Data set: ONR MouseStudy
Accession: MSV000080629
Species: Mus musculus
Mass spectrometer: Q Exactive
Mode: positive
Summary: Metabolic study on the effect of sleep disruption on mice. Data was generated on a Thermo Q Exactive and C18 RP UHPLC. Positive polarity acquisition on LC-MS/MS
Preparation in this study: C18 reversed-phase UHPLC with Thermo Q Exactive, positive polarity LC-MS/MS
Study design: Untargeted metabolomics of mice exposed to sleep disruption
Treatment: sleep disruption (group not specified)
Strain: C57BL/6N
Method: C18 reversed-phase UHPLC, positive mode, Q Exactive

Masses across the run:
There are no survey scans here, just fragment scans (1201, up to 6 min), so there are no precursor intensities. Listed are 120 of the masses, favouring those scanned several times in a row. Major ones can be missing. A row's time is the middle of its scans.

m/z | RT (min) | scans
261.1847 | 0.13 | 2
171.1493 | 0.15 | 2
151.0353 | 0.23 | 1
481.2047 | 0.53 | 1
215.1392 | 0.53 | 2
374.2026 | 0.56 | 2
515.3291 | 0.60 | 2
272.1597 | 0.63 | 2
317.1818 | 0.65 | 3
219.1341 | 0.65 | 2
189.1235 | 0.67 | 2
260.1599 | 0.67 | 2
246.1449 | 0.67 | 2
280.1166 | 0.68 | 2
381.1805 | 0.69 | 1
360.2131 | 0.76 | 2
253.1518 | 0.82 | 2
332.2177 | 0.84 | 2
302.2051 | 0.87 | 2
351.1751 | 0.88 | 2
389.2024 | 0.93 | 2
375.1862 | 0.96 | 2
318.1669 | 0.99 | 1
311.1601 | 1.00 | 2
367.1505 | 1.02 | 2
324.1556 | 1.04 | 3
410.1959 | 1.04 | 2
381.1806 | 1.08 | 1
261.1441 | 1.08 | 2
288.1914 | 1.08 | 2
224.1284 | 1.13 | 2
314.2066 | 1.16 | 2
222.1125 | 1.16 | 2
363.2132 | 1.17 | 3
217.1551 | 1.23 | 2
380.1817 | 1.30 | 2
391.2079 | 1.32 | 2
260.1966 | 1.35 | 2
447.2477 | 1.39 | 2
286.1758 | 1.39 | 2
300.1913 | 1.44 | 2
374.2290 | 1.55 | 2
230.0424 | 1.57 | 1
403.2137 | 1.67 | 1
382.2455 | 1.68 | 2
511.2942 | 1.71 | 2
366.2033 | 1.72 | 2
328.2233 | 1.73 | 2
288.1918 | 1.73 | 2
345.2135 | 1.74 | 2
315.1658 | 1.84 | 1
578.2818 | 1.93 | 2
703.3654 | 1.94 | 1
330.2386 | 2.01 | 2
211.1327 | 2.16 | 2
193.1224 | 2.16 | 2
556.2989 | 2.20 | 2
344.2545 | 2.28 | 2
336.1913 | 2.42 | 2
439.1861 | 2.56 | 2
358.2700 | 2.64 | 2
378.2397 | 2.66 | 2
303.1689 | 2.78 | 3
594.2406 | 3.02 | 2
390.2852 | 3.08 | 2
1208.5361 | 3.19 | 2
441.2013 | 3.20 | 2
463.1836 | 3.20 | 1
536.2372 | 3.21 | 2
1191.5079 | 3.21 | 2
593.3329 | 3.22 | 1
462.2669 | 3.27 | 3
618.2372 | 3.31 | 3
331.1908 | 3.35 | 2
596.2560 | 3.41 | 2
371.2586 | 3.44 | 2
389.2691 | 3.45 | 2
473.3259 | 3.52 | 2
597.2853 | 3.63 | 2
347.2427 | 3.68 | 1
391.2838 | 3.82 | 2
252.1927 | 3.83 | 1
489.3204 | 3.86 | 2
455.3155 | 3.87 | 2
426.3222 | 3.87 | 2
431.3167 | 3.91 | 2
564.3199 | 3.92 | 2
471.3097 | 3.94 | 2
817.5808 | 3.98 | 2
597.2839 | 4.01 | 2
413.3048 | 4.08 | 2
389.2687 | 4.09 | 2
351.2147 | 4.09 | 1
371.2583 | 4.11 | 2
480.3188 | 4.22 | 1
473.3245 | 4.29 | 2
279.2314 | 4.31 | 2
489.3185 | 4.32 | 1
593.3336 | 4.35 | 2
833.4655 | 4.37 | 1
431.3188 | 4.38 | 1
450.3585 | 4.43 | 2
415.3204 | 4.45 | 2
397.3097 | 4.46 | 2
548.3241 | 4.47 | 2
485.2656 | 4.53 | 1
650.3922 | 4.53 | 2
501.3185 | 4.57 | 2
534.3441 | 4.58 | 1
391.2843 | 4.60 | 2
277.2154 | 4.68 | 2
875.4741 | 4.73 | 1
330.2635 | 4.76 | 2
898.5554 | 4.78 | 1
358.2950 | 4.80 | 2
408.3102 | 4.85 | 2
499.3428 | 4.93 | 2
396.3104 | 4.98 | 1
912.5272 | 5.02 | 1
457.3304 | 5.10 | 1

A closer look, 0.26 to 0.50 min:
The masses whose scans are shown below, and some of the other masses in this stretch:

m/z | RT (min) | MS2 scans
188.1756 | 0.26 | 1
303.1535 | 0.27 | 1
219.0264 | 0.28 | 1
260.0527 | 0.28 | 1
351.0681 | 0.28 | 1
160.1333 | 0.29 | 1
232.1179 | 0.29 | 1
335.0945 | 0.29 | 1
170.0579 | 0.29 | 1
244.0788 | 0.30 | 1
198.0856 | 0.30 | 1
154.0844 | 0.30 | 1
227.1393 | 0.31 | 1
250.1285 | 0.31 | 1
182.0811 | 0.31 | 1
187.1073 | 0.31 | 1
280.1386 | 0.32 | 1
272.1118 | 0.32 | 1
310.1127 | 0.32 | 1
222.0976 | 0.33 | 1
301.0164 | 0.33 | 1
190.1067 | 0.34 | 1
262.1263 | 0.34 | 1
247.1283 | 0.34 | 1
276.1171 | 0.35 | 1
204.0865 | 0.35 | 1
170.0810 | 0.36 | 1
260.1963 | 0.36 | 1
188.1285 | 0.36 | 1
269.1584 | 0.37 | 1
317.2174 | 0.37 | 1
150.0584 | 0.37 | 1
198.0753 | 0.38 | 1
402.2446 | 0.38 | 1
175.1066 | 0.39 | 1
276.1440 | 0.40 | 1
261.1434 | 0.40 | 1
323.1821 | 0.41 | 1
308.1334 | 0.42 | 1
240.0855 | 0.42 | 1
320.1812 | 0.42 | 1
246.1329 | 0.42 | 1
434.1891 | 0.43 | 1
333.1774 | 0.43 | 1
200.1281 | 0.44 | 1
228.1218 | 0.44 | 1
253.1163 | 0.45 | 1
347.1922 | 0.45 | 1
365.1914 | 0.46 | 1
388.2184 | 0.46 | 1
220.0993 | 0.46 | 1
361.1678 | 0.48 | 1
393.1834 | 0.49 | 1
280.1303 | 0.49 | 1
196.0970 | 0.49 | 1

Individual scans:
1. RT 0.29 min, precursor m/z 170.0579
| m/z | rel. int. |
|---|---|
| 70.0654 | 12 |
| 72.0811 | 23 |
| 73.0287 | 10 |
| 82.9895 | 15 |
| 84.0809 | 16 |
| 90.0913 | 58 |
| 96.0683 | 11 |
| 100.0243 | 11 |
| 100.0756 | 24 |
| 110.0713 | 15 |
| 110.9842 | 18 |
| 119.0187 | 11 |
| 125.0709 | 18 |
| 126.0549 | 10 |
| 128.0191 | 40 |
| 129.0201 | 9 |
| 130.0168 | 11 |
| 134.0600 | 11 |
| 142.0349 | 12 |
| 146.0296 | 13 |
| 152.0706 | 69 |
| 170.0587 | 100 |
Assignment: Ion formula probably C9H9NNaO+. May be an in-source fragment. Some main peaks are unassigned, so the spectrum may be mixed.

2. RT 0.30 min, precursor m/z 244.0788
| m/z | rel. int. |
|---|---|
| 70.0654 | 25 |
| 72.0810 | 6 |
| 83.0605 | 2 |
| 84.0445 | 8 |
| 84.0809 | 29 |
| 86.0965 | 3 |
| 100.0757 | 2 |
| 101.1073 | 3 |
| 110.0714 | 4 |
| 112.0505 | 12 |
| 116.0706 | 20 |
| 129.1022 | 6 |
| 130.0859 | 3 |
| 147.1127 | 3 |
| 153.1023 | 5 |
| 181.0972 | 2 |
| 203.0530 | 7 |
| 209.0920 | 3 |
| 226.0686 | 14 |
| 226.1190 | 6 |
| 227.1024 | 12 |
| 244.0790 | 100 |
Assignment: C8H15NNaO6+; most likely C8H15NO6 as [M+Na]+. No structure assigned. (p = 0.85). Class: Organooxygen compounds.
Peak assignments:
244.0790 = C8H15NNaO6+ precursor
226.0686 = C8H13NNaO5+ (loss of H2O)
203.0530 = C6H12NaO6+ (loss of C2H3N)
130.0859 = C6H12NO2+
116.0706 = C5H10NO2+
100.0757 = C5H10NO+
86.0965 = C5H12N+
84.0809 = C5H10N+
84.0445 = C4H6NO+
72.0810 = C4H10N+
70.0654 = C4H8N+
Chance of each structure for C8H15NO6 [M+Na]+:
N-acetylglucosamine, CC(=O)NC1C(O)OC(CO)C(O)C1O, p=0.25
CN(C=O)C1C(O)OC(CO)C(O)C1O, p=0.14
N-Acetyl-D-Mannosamine, CC(=O)NC(C=O)C(O)C(O)C(O)CO, p=0.09
none of these, p=0.52

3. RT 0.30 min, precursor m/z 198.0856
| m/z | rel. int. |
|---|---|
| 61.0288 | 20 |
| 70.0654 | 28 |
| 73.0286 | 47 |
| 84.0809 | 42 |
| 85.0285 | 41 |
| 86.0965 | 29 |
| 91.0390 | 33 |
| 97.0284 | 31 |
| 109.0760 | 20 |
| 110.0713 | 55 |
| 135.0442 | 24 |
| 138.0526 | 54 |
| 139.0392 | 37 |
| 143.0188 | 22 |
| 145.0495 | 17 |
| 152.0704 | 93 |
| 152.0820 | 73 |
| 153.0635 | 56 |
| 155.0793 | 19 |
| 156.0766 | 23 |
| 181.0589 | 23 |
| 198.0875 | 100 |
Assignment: Precursor loses NH3 to 181.0589, HNCO to 155.0793, CH3NO to 153.0635. Fragments with one fitting formula: 156.0766 C6H10N3O2+, 139.0392 C7H7O3+, 109.0760 C6H9N2+, 91.0390 C3H7O3+, 85.0285 C4H5O2+, 84.0809 C5H10N+, 73.0286 C3H5O2+, 70.0654 C4H8N+, 61.0288 C2H5O2+. Commonly read as 84.0809 (lysine or pipecolate immonium), 70.0654 (proline immonium), though other structures fit.

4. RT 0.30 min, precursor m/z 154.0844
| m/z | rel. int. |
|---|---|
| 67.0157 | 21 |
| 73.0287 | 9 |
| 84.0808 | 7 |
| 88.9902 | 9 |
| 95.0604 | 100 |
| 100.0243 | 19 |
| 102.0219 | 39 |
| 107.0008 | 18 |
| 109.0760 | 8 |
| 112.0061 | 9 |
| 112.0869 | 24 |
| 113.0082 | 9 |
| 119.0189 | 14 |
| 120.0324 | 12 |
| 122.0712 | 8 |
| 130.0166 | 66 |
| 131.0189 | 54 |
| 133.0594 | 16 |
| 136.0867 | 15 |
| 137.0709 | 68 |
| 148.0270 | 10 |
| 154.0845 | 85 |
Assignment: Ion formula probably C6H13NNaO2+. This spectrum alone may not be enough to confirm it. Some main peaks are unassigned, so the spectrum may be mixed.

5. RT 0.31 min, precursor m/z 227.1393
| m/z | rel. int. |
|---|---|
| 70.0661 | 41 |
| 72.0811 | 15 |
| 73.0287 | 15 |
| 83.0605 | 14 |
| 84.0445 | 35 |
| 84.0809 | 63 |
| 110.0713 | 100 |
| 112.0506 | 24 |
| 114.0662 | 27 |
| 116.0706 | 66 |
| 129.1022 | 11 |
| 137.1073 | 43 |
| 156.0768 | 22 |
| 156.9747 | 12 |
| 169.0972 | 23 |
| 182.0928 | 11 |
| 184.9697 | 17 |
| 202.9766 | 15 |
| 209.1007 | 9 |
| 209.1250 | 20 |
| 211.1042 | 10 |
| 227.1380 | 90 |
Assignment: C11H19N2O3+; most likely C11H18N2O3 as [M+H]+. No structure assigned. This scan alone may not settle the call. (p = 0.89).
Peak assignments:
227.1380 = C11H19N2O3+ precursor
182.0928 = C10H14O3+•
169.0972 = C8H13N2O2+ (loss of C3H6O)
137.1073 = C8H13N2+ (loss of C3H6O3)
129.1022 = C6H13N2O+ (loss of C5H6O2)
116.0706 = C5H10NO2+
84.0809 = C5H10N+
84.0445 = C4H6NO+
83.0605 = C4H7N2+
73.0287 = C3H5O2+
72.0811 = C4H10N+
70.0661 = C4H8N+

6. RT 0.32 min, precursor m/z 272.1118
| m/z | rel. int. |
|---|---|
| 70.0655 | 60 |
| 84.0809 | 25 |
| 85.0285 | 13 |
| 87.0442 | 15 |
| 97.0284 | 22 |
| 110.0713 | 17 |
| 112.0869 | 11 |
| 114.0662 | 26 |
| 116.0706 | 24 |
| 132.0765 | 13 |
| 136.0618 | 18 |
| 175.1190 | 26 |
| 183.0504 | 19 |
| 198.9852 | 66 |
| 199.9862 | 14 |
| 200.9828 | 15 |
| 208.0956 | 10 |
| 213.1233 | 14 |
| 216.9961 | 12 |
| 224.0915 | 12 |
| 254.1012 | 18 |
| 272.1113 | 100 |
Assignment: Ion formula probably C12H18NO6+. This scan alone may not settle the call.

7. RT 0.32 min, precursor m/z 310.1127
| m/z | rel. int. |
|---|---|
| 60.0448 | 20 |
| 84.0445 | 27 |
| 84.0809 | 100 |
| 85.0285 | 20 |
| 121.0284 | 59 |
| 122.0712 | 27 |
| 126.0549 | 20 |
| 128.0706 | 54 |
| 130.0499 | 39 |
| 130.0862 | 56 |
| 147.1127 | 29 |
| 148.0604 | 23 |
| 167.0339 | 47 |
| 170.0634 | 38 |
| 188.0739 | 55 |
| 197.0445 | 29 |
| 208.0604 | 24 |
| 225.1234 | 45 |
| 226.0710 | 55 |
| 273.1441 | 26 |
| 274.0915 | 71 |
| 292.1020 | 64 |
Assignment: Tentatively N-acetylneuraminate, CC(=O)NC1C(O)CC(O)(C(=O)O)OC1C(O)C(O)CO or a related isomer (C11H19NO9, [M+H]+). (p = 0.52).
Peak assignments:
292.1020 = C11H18NO8+ (loss of H2O)
274.0915 = C11H16NO7+ (loss of 2 H2O)
226.0710 = C10H12NO5+
208.0604 = C10H10NO4+
197.0445 = C9H9O5+
167.0339 = C8H7O4+
148.0604 = C5H10NO4+
130.0862 = C6H12NO2+
130.0499 = C5H8NO3+
128.0706 = C6H10NO2+
126.0549 = C6H8NO2+
121.0284 = C7H5O2+
85.0285 = C4H5O2+
84.0809 = C5H10N+
84.0445 = C4H6NO+
60.0448 = C2H6NO+
Chance of each structure for C11H19NO9 [M+H]+:
N-acetylneuraminate, CC(=O)NC1C(O)CC(O)(C(=O)O)OC1C(O)C(O)CO, p=0.11
Aceneuramic acid, CC(=O)NC(C(O)CC(=O)C(=O)O)C(O)C(O)C(O)CO, p=0.09
CC(=O)NC1C(C(=O)O)OC(C(O)C(O)CO)C(O)C1O, p=0.03
none of these, p=0.77

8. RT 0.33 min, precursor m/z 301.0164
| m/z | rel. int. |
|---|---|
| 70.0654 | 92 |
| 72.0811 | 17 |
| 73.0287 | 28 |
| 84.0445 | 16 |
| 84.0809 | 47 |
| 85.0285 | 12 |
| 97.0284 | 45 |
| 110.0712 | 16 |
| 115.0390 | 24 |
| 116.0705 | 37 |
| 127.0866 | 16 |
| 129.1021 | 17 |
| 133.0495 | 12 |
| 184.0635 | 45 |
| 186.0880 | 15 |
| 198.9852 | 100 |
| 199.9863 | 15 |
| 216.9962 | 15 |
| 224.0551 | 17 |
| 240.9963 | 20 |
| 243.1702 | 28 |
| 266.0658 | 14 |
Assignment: Precursor loses C2H4O2 to 240.9963. Fragments with one fitting formula: 115.0390 C5H7O3+, 85.0285 C4H5O2+, 84.0809 C5H10N+, 84.0445 C4H6NO+, 73.0287 C3H5O2+, 72.0811 C4H10N+, 70.0654 C4H8N+. Commonly read as 84.0809 (lysine or pipecolate immonium), 84.0445 (glutamate or glutamine fragment), 70.0654 (proline immonium), though other structures fit.

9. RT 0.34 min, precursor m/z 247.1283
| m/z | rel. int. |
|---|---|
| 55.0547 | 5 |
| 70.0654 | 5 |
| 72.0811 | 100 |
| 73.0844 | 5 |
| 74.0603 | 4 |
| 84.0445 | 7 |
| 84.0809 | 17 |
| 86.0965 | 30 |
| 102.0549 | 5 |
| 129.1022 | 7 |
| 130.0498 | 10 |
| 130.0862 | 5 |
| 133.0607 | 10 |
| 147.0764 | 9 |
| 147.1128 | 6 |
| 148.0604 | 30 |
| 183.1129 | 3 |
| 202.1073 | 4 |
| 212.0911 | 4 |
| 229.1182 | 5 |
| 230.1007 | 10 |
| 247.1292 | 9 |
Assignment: C10H19N2O5+; most likely C10H18N2O5 as [M+H]+. No structure assigned. (p = 0.92). Class: Carboxylic acids and derivatives.
Peak assignments:
247.1292 = C10H19N2O5+ precursor
229.1182 = C10H17N2O4+ (loss of H2O)
212.0911 = C10H14NO4+ (loss of H2O + NH3)
148.0604 = C5H10NO4+ (loss of C5H9NO)
147.1128 = C6H15N2O2+
147.0764 = C5H11N2O3+
133.0607 = C4H9N2O3+
130.0862 = C6H12NO2+
130.0498 = C5H8NO3+
129.1022 = C6H13N2O+
102.0549 = C4H8NO2+
86.0965 = C5H12N+
84.0809 = C5H10N+
84.0445 = C4H6NO+
72.0811 = C4H10N+
70.0654 = C4H8N+
55.0547 = C4H7+
Chance of each structure for C10H18N2O5 [M+H]+:
Ile-Asp, CCC(C)C(N)C(=O)NC(CC(=O)O)C(=O)O, p=0.13
Leu-Asp, CC(C)CC(N)C(=O)NC(CC(=O)O)C(=O)O, p=0.11
Asp-Ile, CCC(C)C(NC(=O)C(N)CC(=O)O)C(=O)O, p=0.07
none of these, p=0.69

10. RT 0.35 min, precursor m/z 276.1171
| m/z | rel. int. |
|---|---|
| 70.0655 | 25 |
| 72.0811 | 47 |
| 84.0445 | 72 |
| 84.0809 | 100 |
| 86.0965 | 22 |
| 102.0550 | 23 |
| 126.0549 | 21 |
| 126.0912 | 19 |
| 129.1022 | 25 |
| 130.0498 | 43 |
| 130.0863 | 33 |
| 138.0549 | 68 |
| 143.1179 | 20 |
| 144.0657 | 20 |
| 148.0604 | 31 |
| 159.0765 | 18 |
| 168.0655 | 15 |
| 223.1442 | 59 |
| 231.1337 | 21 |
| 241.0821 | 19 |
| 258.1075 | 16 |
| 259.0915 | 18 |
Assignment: C10H18N3O6+; most likely C10H17N3O6 as [M+H]+. No structure assigned. (p = 0.95).
Peak assignments:
259.0915 = C10H15N2O6+ (loss of NH3)
258.1075 = C10H16N3O5+ (loss of H2O)
241.0821 = C10H13N2O5+ (loss of H2O + NH3)
168.0655 = C8H10NO3+
159.0765 = C6H11N2O3+
148.0604 = C5H10NO4+
144.0657 = C6H10NO3+
143.1179 = C7H15N2O+
138.0549 = C7H8NO2+
130.0863 = C6H12NO2+
130.0498 = C5H8NO3+
129.1022 = C6H13N2O+
126.0912 = C7H12NO+
126.0549 = C6H8NO2+
102.0550 = C4H8NO2+
86.0965 = C5H12N+
84.0809 = C5H10N+
84.0445 = C4H6NO+
72.0811 = C4H10N+
70.0655 = C4H8N+
Chance of each structure for C10H17N3O6 [M+H]+:
Gln-Glu, NC(=O)CCC(N)C(=O)NC(CCC(=O)O)C(=O)O, p=0.10
none of these, p=0.90

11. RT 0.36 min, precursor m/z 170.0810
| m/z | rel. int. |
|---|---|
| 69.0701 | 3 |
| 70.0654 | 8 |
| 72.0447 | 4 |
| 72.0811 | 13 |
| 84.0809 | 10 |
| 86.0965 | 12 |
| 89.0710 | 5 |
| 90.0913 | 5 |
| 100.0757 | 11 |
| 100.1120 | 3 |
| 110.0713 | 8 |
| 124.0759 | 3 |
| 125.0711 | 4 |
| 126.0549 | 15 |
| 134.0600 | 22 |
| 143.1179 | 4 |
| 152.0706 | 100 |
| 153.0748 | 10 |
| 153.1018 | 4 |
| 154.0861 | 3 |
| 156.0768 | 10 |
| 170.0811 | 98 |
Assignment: [M+H]+ of C8H11NO3; best candidate, uncertain: pyridoxine, Cc1ncc(CO)c(CO)c1O. (p = 0.67).
Peak assignments:
170.0811 = C8H12NO3+ precursor
152.0706 = C8H10NO2+ (loss of H2O)
134.0600 = C8H8NO+ (loss of 2 H2O)
126.0549 = C6H8NO2+ (loss of C2H4O)
100.0757 = C5H10NO+ (loss of C3H2O2)
86.0965 = C5H12N+ (loss of C3O3)
84.0809 = C5H10N+ (loss of C3H2O3)
72.0811 = C4H10N+ (loss of C4H2O3)
70.0654 = C4H8N+
Chance of each structure for C8H11NO3 [M+H]+:
pyridoxine, Cc1ncc(CO)c(CO)c1O, p=0.67
none of these, p=0.33

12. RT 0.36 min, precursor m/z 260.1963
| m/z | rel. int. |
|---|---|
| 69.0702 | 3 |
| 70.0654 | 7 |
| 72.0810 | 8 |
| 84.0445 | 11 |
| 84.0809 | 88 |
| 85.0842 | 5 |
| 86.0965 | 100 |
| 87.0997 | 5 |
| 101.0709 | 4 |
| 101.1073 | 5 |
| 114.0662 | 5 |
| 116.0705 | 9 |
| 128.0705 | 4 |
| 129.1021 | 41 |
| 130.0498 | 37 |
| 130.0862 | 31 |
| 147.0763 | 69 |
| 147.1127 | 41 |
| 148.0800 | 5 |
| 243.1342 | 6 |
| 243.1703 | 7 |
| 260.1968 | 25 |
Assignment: C12H26N3O3+; most likely C12H25N3O3 as [M+H]+. No structure assigned. (p = 0.97).
Peak assignments:
260.1968 = C12H26N3O3+ precursor
243.1703 = C12H23N2O3+ (loss of NH3)
147.1127 = C6H15N2O2+
147.0763 = C5H11N2O3+
130.0862 = C6H12NO2+
130.0498 = C5H8NO3+
129.1021 = C6H13N2O+
128.0705 = C6H10NO2+
116.0705 = C5H10NO2+
114.0662 = C4H8N3O+
101.1073 = C5H13N2+
86.0965 = C5H12N+
84.0809 = C5H10N+
84.0445 = C4H6NO+
72.0810 = C4H10N+
70.0654 = C4H8N+
Chance of each structure for C12H25N3O3 [M+H]+:
Lysyl-Isoleucine, CCC(C)C(NC(=O)C(N)CCCCN)C(=O)O, p=0.09
isoleucyl-lysine, CCC(C)C(N)C(=O)NC(CCCCN)C(=O)O, p=0.05
H-Lys-Leu-OH, CC(C)CC(NC(=O)C(N)CCCCN)C(=O)O, p=0.05
6-amino-2-(2-aminohexanoylamino)hexanoic acid, CCCCC(N)C(=O)NC(CCCCN)C(=O)O, p=0.03
none of these, p=0.78

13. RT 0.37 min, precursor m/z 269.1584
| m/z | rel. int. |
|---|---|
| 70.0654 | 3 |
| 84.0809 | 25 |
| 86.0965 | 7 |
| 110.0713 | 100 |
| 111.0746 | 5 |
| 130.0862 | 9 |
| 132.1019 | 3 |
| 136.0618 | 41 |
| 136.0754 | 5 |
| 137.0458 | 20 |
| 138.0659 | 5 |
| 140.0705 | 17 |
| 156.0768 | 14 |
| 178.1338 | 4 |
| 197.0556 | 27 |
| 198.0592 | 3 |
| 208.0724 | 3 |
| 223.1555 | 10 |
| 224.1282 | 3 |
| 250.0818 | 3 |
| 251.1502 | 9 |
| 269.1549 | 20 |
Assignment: Fragments with one fitting formula: 86.0965 C5H12N+, 84.0809 C5H10N+. Commonly read as 84.0809 (lysine or pipecolate immonium), though other structures fit.

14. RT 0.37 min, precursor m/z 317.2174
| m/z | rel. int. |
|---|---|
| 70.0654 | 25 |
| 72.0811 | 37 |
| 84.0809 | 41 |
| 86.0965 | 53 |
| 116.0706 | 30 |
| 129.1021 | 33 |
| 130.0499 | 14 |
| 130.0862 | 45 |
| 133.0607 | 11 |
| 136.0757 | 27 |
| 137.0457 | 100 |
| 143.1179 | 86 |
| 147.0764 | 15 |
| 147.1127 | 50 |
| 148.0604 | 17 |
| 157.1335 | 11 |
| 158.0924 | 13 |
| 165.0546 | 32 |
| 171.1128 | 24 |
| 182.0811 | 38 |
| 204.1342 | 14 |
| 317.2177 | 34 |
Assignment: C14H29N4O4+; most likely C14H28N4O4 as [M+H]+. No structure assigned. (p = 0.99).
Peak assignments:
317.2177 = C14H29N4O4+ precursor
204.1342 = C8H18N3O3+
171.1128 = C8H15N2O2+
165.0546 = C9H9O3+
158.0924 = C6H12N3O2+
157.1335 = C8H17N2O+
148.0604 = C5H10NO4+
147.1127 = C6H15N2O2+
147.0764 = C5H11N2O3+
143.1179 = C7H15N2O+
137.0457 = C5H5N4O+
136.0757 = C8H10NO+
133.0607 = C4H9N2O3+
130.0862 = C6H12NO2+
130.0499 = C5H8NO3+
129.1021 = C6H13N2O+
116.0706 = C5H10NO2+
86.0965 = C5H12N+
84.0809 = C5H10N+
72.0811 = C4H10N+
70.0654 = C4H8N+
Chance of each structure for C14H28N4O4 [M+H]+:
glycylisoleucyllysine, CCC(C)C(NC(=O)CN)C(=O)NC(CCCCN)C(=O)O, p=0.06
leucylglycyllysine, CC(C)CC(N)C(=O)NCC(=O)NC(CCCCN)C(=O)O, p=0.03
isoleucylglycyllysine, CCC(C)C(N)C(=O)NCC(=O)NC(CCCCN)C(=O)O, p=0.03
none of these, p=0.88

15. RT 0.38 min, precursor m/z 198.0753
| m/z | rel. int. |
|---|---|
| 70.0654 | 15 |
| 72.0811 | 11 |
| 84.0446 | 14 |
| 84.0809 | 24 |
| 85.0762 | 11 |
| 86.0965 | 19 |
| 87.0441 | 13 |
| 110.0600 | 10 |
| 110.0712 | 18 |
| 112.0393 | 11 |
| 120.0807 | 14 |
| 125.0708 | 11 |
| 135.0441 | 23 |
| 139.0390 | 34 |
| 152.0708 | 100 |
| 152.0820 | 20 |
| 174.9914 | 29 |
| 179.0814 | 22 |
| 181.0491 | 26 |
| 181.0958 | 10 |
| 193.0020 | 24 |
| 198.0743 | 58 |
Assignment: Precursor loses NH3 to 181.0491, CH2O2 to 152.0708. Formula candidates: C9H12NO4+, score 0.86. Under C9H12NO4+: fragment formulas: 181.0491 C9H9O4+, 152.0708 C8H10NO2+, 139.0390 C7H7O3+, 135.0441 C8H7O2+, 120.0807 C8H10N+, 112.0393 C5H6NO2+, 110.0600 C6H8NO+, 87.0441 C4H7O2+, 84.0809 C5H10N+, 84.0446 C4H6NO+, 70.0654 C4H8N+. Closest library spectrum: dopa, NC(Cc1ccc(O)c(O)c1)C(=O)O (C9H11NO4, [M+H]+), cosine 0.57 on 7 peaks; too weak to name it.

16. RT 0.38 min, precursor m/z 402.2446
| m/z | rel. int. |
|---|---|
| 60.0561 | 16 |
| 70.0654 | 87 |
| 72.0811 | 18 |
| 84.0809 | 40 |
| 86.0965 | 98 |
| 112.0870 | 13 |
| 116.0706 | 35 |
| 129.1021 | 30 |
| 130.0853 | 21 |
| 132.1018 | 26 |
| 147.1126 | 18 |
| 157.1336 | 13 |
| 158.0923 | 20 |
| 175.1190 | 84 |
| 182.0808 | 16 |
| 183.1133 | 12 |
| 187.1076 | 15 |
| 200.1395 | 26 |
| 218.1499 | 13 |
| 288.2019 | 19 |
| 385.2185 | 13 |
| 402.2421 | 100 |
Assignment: Precursor loses NH3 to 385.2185. Fragments with one fitting formula: 147.1126 C6H15N2O2+, 116.0706 C5H10NO2+, 86.0965 C5H12N+, 84.0809 C5H10N+, 72.0811 C4H10N+, 70.0654 C4H8N+. Commonly read as 86.0965 (leucine or isoleucine immonium), 84.0809 (lysine or pipecolate immonium), 70.0654 (proline immonium), though other structures fit.

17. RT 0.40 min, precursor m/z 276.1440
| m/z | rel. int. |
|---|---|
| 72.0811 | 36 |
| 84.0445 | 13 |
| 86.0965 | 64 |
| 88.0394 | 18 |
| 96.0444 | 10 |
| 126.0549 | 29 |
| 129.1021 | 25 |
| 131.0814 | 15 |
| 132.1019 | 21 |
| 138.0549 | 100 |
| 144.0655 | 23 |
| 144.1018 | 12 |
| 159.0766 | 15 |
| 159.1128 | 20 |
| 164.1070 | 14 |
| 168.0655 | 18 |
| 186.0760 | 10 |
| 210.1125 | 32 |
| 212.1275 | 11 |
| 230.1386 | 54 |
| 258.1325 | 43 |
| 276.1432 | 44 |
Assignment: The ion is C12H22NO6+. This scan alone may not settle the call. (p = 0.98).
Peak assignments:
276.1432 = C12H22NO6+ precursor
258.1325 = C12H20NO5+ (loss of H2O)
230.1386 = C11H20NO4+ (loss of CH2O2)
212.1275 = C11H18NO3+ (loss of CH2O2 + H2O)
210.1125 = C11H16NO3+
186.0760 = C8H12NO4+ (loss of C4H10O2)
164.1070 = C10H14NO+
144.1018 = C7H14NO2+
144.0655 = C6H10NO3+
138.0549 = C7H8NO2+
132.1019 = C6H14NO2+
126.0549 = C6H8NO2+
96.0444 = C5H6NO+
88.0394 = C3H6NO2+
86.0965 = C5H12N+
84.0445 = C4H6NO+
72.0811 = C4H10N+
Chance of each structure for C12H23NO7 [M+H-H2O]+:
CC(C)CC(NC(C=O)C(O)C(O)C(O)CO)C(=O)O, p=0.23
CC(C)CC(NCC(=O)C(O)C(O)C(O)CO)C(=O)O, p=0.05
none of these, p=0.72

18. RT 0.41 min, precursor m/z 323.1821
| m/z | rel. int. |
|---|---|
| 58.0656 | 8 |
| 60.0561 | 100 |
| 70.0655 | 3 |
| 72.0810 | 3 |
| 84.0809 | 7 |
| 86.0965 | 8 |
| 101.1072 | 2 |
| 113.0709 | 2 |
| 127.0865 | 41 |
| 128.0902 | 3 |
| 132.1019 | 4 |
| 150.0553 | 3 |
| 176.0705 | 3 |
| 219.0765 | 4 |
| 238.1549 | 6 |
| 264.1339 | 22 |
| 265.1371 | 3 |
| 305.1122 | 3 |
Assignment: Ion formula probably C14H23N6O3+. (p = 0.58).
Peak assignments:
264.1339 = C13H18N3O3+ (loss of CH5N3)
238.1549 = C12H20N3O2+ (loss of C2H3N3O)
132.1019 = C6H14NO2+
127.0865 = C6H11N2O+
86.0965 = C5H12N+
84.0809 = C5H10N+
58.0656 = C3H8N+

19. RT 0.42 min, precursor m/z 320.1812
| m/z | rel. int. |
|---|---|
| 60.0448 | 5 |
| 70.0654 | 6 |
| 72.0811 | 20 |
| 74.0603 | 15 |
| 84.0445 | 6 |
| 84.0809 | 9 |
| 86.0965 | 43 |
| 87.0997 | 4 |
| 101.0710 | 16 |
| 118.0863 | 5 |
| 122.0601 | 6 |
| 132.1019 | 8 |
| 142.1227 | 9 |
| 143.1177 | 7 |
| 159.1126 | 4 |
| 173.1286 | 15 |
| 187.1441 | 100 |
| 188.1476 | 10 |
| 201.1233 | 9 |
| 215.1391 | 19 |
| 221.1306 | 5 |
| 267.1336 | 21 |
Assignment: Tentatively Thr-Ile-Ser, CCC(C)C(NC(=O)C(N)C(C)O)C(=O)NC(CO)C(=O)O or a related isomer (C13H25N3O6, [M+H]+). (p = 0.51).
Peak assignments:
267.1336 = C13H19N2O4+ (loss of 2 H2O + NH3)
215.1391 = C10H19N2O3+
201.1233 = C9H17N2O3+
187.1441 = C9H19N2O2+
173.1286 = C8H17N2O2+
159.1126 = C7H15N2O2+
143.1177 = C7H15N2O+
142.1227 = C8H16NO+
132.1019 = C6H14NO2+
122.0601 = C7H8NO+
118.0863 = C5H12NO2+
101.0710 = C4H9N2O+
86.0965 = C5H12N+
84.0809 = C5H10N+
84.0445 = C4H6NO+
74.0603 = C3H8NO+
72.0811 = C4H10N+
70.0654 = C4H8N+
60.0448 = C2H6NO+

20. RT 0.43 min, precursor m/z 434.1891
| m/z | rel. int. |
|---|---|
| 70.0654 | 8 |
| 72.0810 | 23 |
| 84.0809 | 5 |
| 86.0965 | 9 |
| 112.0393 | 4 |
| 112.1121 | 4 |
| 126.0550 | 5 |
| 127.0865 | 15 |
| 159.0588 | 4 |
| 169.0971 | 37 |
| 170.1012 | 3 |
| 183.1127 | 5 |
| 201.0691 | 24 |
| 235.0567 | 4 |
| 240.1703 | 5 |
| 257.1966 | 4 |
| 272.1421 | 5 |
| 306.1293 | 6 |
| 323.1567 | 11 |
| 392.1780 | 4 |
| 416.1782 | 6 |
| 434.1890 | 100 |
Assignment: C17H32N5O4S2+; most likely C17H31N5O4S2 as [M+H]+. No structure assigned. (p = 0.86). Class: Carboxylic acids and derivatives.
Peak assignments:
434.1890 = C17H32N5O4S2+ precursor
416.1782 = C17H30N5O3S2+ (loss of H2O)
392.1780 = C15H30N5O3S2+ (loss of C2H2O)
323.1567 = C12H27N4O2S2+
306.1293 = C12H24N3O2S2+
272.1421 = C12H22N3O2S+
257.1966 = C12H25N4O2+
240.1703 = C12H22N3O2+
183.1127 = C9H15N2O2+
169.0971 = C8H13N2O2+
159.0588 = C6H11N2OS+
127.0865 = C6H11N2O+
126.0550 = C6H8NO2+
112.1121 = C7H14N+
112.0393 = C5H6NO2+
86.0965 = C5H12N+
84.0809 = C5H10N+
72.0810 = C4H10N+
70.0654 = C4H8N+

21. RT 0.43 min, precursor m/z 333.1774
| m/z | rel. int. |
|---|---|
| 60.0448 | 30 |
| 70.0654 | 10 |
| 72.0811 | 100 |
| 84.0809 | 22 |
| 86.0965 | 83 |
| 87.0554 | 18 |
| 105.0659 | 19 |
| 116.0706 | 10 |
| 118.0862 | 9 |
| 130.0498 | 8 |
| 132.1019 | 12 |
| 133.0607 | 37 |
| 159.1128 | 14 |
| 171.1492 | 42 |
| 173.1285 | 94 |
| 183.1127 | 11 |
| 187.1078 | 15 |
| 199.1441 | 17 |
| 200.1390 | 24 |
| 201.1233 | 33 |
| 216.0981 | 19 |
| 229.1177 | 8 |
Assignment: C13H25N4O6+; most likely C13H24N4O6 as [M+H]+. No structure assigned. This scan alone may not settle the call. (p = 0.91).
Peak assignments:
229.1177 = C10H17N2O4+
216.0981 = C8H14N3O4+
201.1233 = C9H17N2O3+
200.1390 = C9H18N3O2+
199.1441 = C10H19N2O2+
187.1078 = C8H15N2O3+
183.1127 = C9H15N2O2+
173.1285 = C8H17N2O2+
171.1492 = C9H19N2O+
159.1128 = C7H15N2O2+
133.0607 = C4H9N2O3+
132.1019 = C6H14NO2+
130.0498 = C5H8NO3+
118.0862 = C5H12NO2+
116.0706 = C5H10NO2+
105.0659 = C3H9N2O2+
87.0554 = C3H7N2O+
86.0965 = C5H12N+
84.0809 = C5H10N+
72.0811 = C4H10N+
70.0654 = C4H8N+
60.0448 = C2H6NO+

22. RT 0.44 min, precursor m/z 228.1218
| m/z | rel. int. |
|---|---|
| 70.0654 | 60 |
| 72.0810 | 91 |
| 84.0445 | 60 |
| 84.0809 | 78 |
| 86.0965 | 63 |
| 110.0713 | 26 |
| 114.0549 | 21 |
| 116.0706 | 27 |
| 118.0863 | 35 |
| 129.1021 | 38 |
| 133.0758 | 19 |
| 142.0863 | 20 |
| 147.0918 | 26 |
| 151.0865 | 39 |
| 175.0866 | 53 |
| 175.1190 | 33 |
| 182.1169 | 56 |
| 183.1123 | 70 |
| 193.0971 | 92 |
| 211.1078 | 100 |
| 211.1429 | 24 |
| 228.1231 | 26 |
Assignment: C11H18NO4+; most likely C11H17NO4 as [M+H]+. No structure assigned.

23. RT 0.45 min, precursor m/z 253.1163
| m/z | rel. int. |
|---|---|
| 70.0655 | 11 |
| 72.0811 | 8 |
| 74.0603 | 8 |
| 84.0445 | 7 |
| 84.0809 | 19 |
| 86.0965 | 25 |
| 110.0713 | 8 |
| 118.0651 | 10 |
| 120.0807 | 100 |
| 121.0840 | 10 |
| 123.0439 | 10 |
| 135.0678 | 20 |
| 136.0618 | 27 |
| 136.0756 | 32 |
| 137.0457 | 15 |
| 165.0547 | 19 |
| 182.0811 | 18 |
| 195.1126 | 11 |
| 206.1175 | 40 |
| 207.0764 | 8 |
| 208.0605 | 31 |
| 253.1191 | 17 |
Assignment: C12H17N2O4+; most likely C12H16N2O4 as [M+H]+. No structure assigned. This scan alone may not settle the call. (p = 0.72).
Peak assignments:
253.1191 = C12H17N2O4+ precursor
208.0605 = C10H10NO4+ (loss of C2H7N)
207.0764 = C10H11N2O3+ (loss of C2H6O)
195.1126 = C10H15N2O2+ (loss of C2H2O2)
182.0811 = C9H12NO3+ (loss of C3H5NO)
165.0547 = C9H9O3+ (loss of C3H8N2O)
136.0756 = C8H10NO+
135.0678 = C8H9NO+•
123.0439 = C7H7O2+
120.0807 = C8H10N+
118.0651 = C8H8N+
86.0965 = C5H12N+
84.0809 = C5H10N+
84.0445 = C4H6NO+
74.0603 = C3H8NO+
72.0811 = C4H10N+
70.0655 = C4H8N+

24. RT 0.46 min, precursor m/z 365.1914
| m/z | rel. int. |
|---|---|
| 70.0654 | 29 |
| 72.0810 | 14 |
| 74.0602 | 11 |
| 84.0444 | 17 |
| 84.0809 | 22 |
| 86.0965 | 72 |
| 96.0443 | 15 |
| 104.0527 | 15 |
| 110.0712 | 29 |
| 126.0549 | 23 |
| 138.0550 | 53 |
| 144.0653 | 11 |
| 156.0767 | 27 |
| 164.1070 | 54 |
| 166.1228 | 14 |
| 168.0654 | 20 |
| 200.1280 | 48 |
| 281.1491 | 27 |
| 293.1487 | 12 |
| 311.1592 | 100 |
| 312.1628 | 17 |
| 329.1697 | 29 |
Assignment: C15H29N2O8+; most likely C15H28N2O8 as [M+H]+. No structure assigned. This scan alone may not settle the call. (p = 0.72).
Peak assignments:
329.1697 = C15H25N2O6+ (loss of 2 H2O)
311.1592 = C15H23N2O5+ (loss of 3 H2O)
293.1487 = C15H21N2O4+
281.1491 = C14H21N2O4+
200.1280 = C10H18NO3+
168.0654 = C8H10NO3+
166.1228 = C10H16NO+
164.1070 = C10H14NO+
144.0653 = C6H10NO3+
138.0550 = C7H8NO2+
126.0549 = C6H8NO2+
96.0443 = C5H6NO+
86.0965 = C5H12N+
84.0809 = C5H10N+
84.0444 = C4H6NO+
74.0602 = C3H8NO+
72.0810 = C4H10N+
70.0654 = C4H8N+

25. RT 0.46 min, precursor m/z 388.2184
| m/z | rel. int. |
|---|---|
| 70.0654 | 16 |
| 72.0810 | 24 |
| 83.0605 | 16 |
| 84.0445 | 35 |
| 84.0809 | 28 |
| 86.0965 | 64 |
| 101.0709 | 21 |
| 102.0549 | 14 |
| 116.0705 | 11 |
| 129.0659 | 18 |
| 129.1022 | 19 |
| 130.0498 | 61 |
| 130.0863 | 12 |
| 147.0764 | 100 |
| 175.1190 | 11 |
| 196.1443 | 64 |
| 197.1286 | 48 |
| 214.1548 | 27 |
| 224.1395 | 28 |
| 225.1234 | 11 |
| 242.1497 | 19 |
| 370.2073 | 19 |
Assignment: Tentatively Gln-Leu-Gln, CC(C)CC(NC(=O)C(N)CCC(N)=O)C(=O)NC(CCC(N)=O)C(=O)O or a related isomer (C16H29N5O6, [M+H]+). (p = 0.51). Class: Polypeptides.
Peak assignments:
370.2073 = C16H28N5O5+ (loss of H2O)
242.1497 = C11H20N3O3+
225.1234 = C11H17N2O3+
224.1395 = C11H18N3O2+
214.1548 = C10H20N3O2+
197.1286 = C10H17N2O2+
196.1443 = C10H18N3O+
175.1190 = C6H15N4O2+
147.0764 = C5H11N2O3+
130.0863 = C6H12NO2+
130.0498 = C5H8NO3+
129.1022 = C6H13N2O+
129.0659 = C5H9N2O2+
116.0705 = C5H10NO2+
102.0549 = C4H8NO2+
101.0709 = C4H9N2O+
86.0965 = C5H12N+
84.0809 = C5H10N+
84.0445 = C4H6NO+
83.0605 = C4H7N2+
72.0810 = C4H10N+
70.0654 = C4H8N+
Chance of each structure for C16H29N5O6 [M+H]+:
Gln-Leu-Gln, CC(C)CC(NC(=O)C(N)CCC(N)=O)C(=O)NC(CCC(N)=O)C(=O)O, p=0.15
none of these, p=0.85

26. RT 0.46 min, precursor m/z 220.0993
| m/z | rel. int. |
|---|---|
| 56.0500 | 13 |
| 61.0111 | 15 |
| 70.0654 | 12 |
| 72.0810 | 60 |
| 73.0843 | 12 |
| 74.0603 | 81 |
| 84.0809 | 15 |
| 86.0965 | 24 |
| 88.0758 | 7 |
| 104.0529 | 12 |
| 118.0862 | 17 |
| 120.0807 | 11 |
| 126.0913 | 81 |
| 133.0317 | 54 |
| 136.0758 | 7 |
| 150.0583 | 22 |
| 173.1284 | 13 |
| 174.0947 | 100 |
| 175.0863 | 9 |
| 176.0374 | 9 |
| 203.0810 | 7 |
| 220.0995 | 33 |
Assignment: C9H18NO3S+; most likely C9H17NO3S as [M+H]+. No structure assigned. This scan alone may not settle the call. (p = 0.92).
Peak assignments:
220.0995 = C9H18NO3S+ precursor
176.0374 = C6H10NO3S+ (loss of C3H8)
174.0947 = C8H16NOS+ (loss of CH2O2)
150.0583 = C5H12NO2S+ (loss of C4H6O)
136.0758 = C8H10NO+
133.0317 = C5H9O2S+ (loss of C4H9NO)
126.0913 = C7H12NO+ (loss of C2H6O2S)
120.0807 = C8H10N+
118.0862 = C5H12NO2+
104.0529 = C4H10NS+
88.0758 = C4H10NO+
86.0965 = C5H12N+
84.0809 = C5H10N+
74.0603 = C3H8NO+
72.0810 = C4H10N+
70.0654 = C4H8N+
61.0111 = C2H5S+
56.0500 = C3H6N+

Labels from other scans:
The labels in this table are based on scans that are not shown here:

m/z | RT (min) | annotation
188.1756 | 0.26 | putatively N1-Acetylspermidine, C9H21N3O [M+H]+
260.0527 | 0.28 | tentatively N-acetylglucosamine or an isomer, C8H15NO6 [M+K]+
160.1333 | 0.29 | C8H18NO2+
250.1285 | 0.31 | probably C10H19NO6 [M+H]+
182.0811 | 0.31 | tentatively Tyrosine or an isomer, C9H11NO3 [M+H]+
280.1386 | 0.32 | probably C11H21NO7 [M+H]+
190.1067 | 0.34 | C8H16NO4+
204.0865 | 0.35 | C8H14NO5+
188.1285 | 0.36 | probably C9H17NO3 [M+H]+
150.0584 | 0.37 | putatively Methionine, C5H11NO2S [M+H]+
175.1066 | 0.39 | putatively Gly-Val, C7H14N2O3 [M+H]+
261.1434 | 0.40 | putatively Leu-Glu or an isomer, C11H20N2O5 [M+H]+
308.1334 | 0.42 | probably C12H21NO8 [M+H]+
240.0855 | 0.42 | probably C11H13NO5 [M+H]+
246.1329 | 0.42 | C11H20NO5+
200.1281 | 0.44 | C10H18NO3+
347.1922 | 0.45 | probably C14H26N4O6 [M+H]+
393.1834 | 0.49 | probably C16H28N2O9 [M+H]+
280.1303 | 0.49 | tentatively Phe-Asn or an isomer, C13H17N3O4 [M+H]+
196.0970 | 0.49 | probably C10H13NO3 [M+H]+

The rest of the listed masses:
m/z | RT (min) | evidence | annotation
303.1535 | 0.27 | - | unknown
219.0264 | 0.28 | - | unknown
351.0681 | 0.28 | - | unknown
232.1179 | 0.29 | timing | probably [M+H-H2O]+ of the molecule that gives 250.1285 (C10H19NO6)
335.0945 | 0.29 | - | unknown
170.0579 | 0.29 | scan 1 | tentatively C9H9NNaO+ (the spectrum may be mixed)
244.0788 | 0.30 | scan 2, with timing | probably [M+Na]+ of the molecule that gives 260.0527 (tentatively N-acetylglucosamine or an isomer)
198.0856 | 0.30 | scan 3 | unknown
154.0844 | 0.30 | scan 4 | tentatively C6H13NNaO2+ (the spectrum may be mixed)
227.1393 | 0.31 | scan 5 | probably C11H18N2O3 [M+H]+
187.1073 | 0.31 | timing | probably [M+NH4]+ of the molecule that gives 170.0810 (tentatively pyridoxine)
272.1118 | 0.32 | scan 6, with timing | tentatively C12H18NO6+, though it may just be [M+Na]+ of the molecule that gives 250.1285 (C10H19NO6)
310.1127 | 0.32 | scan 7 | tentatively N-acetylneuraminate or an isomer, C11H19NO9 [M+H]+
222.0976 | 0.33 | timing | probably [M+H]+ of the molecule that gives 260.0527 (tentatively N-acetylglucosamine or an isomer)
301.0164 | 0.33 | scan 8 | unknown
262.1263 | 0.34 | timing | probably [M+H-H2O]+ of the molecule that gives 280.1386 (C11H21NO7)
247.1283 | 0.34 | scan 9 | probably C10H18N2O5 [M+H]+
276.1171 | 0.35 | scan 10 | probably C10H17N3O6 [M+H]+
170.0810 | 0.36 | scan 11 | tentatively pyridoxine, C8H11NO3 [M+H]+
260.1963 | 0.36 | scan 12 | probably C12H25N3O3 [M+H]+
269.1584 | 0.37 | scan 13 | unknown
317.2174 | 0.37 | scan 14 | probably C14H28N4O4 [M+H]+
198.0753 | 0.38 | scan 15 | unknown
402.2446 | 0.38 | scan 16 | unknown
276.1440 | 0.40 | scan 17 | probably C12H22NO6+
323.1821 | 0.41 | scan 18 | tentatively C14H23N6O3+
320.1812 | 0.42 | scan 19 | tentatively Thr-Ile-Ser or an isomer, C13H25N3O6 [M+H]+
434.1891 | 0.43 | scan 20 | probably C17H31N5O4S2 [M+H]+
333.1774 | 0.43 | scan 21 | probably C13H24N4O6 [M+H]+
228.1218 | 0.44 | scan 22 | probably C11H17NO4 [M+H]+
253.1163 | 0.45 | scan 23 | probably C12H16N2O4 [M+H]+
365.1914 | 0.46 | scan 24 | probably C15H28N2O8 [M+H]+
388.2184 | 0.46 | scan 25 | tentatively Gln-Leu-Gln or an isomer, C16H29N5O6 [M+H]+
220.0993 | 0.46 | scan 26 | probably C9H17NO3S [M+H]+
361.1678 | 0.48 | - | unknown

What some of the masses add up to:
- At 0.28 min, 3 masses probably come from one molecule, tentatively N-acetylglucosamine or an isomer (C8H15NO6): 260.0527 [M+K]+, 222.0976 [M+H]+ and 244.0788 [M+Na]+.
- At 0.31 min, 2 masses probably come from one molecule, C10H19NO6: 250.1285 [M+H]+ and 232.1179 [M+H-H2O]+.
- At 0.32 min, 2 masses probably come from one molecule, C11H21NO7: 280.1386 [M+H]+ and 262.1263 [M+H-H2O]+.
- At 0.36 min, 2 masses probably come from one molecule, tentatively pyridoxine (C8H11NO3): 170.0810 [M+H]+ and 187.1073 [M+NH4]+.